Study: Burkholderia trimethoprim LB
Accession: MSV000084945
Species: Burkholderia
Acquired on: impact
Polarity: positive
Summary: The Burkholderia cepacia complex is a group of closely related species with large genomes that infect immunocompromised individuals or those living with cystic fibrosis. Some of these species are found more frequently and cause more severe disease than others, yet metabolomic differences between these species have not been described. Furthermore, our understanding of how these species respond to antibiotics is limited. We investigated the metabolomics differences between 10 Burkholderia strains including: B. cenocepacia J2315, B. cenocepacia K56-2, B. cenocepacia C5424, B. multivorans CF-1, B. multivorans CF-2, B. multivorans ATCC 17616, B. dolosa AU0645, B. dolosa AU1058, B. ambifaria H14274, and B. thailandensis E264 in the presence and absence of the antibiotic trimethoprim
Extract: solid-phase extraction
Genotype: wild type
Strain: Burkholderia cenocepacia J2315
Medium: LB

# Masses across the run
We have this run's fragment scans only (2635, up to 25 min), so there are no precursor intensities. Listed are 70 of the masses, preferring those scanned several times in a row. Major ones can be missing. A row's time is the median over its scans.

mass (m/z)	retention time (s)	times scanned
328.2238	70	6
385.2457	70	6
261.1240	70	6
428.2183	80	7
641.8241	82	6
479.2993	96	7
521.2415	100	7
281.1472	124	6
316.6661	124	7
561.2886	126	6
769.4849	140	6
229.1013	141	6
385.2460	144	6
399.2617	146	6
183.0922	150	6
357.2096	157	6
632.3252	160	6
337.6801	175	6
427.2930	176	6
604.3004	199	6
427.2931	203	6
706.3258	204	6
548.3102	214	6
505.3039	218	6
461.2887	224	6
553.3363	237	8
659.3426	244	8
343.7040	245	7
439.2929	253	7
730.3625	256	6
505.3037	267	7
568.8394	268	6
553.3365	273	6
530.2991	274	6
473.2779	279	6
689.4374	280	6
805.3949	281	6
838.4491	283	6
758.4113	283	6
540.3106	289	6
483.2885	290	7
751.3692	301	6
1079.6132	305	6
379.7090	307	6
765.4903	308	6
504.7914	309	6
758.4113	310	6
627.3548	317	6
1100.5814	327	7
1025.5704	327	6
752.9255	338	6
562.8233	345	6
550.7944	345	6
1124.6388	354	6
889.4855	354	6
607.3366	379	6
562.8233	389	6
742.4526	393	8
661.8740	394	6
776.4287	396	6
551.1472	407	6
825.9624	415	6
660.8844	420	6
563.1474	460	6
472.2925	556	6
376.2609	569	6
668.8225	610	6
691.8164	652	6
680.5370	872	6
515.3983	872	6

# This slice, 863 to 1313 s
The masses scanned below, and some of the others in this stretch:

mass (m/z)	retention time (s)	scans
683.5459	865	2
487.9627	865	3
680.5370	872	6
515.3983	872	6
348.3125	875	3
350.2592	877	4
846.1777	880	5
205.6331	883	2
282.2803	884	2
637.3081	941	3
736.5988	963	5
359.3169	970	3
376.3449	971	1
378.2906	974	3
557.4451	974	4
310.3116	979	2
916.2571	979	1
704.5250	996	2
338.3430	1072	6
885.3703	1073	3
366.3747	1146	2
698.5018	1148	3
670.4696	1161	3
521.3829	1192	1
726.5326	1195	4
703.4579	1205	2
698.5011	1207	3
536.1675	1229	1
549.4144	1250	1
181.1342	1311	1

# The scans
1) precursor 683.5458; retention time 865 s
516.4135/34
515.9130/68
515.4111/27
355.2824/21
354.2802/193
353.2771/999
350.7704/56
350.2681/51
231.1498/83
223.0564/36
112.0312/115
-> Ion formula C38H76NaO8+; adduct and structure open. This scan alone may not settle the call. Some main peaks are unassigned, so the spectrum may be mixed.

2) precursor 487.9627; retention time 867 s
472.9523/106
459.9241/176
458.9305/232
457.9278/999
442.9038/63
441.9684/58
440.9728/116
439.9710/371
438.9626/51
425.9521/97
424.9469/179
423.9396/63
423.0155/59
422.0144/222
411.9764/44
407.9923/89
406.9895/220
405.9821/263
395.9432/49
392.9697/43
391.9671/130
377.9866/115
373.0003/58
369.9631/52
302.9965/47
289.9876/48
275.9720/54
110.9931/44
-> Likely inorganic or metal-containing ion. Estimated probability 0.80.

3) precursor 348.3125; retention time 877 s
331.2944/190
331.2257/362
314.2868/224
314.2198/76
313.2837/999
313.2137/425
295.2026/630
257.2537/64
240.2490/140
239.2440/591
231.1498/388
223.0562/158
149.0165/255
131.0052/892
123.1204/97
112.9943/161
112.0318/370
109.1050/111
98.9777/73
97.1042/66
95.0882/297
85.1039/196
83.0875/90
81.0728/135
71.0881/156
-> Ion formula C19H42NO4+; adduct and structure open. This scan alone may not settle the call. Some main peaks are unassigned, so the spectrum may be mixed.

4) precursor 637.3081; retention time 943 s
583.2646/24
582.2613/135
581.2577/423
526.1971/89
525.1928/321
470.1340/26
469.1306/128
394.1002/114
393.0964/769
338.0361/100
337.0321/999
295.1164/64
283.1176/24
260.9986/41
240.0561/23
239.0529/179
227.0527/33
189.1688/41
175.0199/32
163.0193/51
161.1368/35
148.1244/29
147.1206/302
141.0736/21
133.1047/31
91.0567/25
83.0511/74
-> Tentative composition C33H51O8P2+. This scan alone may not settle the call.

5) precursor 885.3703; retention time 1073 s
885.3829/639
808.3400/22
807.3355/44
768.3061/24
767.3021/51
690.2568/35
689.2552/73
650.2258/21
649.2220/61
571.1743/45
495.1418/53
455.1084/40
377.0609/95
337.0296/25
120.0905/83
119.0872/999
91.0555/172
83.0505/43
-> Tentative composition C53H59O8P2+. Some main peaks are unassigned, so the spectrum may be mixed.

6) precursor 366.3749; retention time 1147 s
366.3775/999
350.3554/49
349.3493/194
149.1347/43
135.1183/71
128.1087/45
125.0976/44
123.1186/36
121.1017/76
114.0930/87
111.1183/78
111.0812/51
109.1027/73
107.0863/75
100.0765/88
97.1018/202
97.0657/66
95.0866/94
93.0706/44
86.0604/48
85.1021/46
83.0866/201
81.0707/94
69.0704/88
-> Mass differences fit NH3 to 349.3493. Fragments with one fitting formula: 121.1017 C9H13+, 111.0812 C7H11O+, 107.0863 C8H11+, 100.0765 C5H10NO+, 97.1018 C7H13+, 97.0657 C6H9O+, 93.0706 C7H9+, 86.0604 C4H8NO+, 69.0704 C5H9+. No confident formula. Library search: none.

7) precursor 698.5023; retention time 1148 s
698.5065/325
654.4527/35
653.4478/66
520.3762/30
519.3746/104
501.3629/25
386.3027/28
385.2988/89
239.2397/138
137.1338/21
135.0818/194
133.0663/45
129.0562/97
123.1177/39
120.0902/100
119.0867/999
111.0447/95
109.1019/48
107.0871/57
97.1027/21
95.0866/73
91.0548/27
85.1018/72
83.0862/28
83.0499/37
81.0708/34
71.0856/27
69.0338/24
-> Fragments with one fitting formula: 111.0447 C6H7O2+, 85.1018 C6H13+. No confident formula. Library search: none.

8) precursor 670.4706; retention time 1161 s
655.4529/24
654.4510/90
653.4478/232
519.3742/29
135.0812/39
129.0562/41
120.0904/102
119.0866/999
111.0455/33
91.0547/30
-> Tentative composition C40H64NO7+. Estimated probability 0.77.
Assigned peaks: 119.0866 C9H11+

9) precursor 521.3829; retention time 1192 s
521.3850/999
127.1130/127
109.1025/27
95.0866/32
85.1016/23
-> Tentative composition C29H54NaO6+.
Assigned peaks: 85.1016 C6H13+ | 95.0866 C7H11+ | 109.1025 C8H13+ | 127.1130 C8H15O+ | 521.3850 C29H54NaO6+ precursor

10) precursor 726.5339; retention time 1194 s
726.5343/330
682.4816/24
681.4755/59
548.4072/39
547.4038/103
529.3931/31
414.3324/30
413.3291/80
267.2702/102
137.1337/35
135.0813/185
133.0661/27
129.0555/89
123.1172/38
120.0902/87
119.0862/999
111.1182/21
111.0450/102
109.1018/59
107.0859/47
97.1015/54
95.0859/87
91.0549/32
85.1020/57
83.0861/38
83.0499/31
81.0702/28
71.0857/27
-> Fragments with one fitting formula: 135.0813 C9H11O+, 129.0555 C6H9O3+, 119.0862 C9H11+, 111.0450 C6H7O2+, 109.1018 C8H13+, 97.1015 C7H13+, 95.0859 C7H11+, 85.1020 C6H13+. Formula candidates: C44H72NO7+ 0.32. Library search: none.

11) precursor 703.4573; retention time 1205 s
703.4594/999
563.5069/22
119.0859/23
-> Tentative composition C42H64NaO7+. This ion alone may not settle the call. Estimated probability 0.71.
Assigned peaks: 119.0859 C9H11+ | 703.4594 C42H64NaO7+ precursor

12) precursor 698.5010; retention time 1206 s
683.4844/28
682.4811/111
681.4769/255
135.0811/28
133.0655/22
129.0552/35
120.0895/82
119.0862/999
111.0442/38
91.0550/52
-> Tentative composition C42H68NO7+. Estimated probability 0.72.
Assigned peaks: 91.0550 C7H7+ | 119.0862 C9H11+ | 681.4769 C42H65O7+ (NH3 lost)

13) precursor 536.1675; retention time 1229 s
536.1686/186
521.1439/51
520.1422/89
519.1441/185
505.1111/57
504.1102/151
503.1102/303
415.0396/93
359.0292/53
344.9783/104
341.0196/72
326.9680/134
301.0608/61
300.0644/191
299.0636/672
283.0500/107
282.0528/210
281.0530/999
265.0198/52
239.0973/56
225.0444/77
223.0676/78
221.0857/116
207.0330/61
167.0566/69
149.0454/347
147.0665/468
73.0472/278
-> Fragments with one fitting formula: 167.0566 C6H7N4O2+, 149.0454 C5H9O5+. No confident formula. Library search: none.

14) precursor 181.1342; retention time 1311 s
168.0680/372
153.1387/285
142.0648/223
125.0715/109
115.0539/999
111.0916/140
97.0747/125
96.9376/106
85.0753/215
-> Tentative composition C10H17N2O+. The call may need more than this one scan. Some main peaks are unassigned, so the spectrum may be mixed.

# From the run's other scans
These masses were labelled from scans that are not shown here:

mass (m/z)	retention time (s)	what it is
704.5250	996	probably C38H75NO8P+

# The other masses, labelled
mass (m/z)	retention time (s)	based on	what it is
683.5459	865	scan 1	probably C38H76NaO8+ (the spectrum may be mixed)
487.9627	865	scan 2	probably an inorganic or metal-containing ion
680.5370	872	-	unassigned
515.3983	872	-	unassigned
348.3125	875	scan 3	probably C19H42NO4+ (the spectrum may be mixed)
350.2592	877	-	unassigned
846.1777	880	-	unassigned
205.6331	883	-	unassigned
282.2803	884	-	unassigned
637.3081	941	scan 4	tentatively C33H51O8P2+
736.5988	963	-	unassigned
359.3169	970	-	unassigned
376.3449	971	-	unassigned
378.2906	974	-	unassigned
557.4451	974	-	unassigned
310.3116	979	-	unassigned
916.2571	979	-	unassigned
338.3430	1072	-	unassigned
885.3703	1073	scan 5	tentatively C53H59O8P2+ (the spectrum may be mixed)
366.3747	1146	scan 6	unassigned
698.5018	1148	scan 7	unassigned
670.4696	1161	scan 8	tentatively C40H64NO7+
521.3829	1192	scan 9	tentatively C29H54NaO6+
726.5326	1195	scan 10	unassigned
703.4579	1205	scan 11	tentatively C42H64NaO7+
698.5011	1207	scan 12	tentatively C42H68NO7+
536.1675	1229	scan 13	unassigned
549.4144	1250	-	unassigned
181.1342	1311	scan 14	tentatively C10H17N2O+ (the spectrum may be mixed)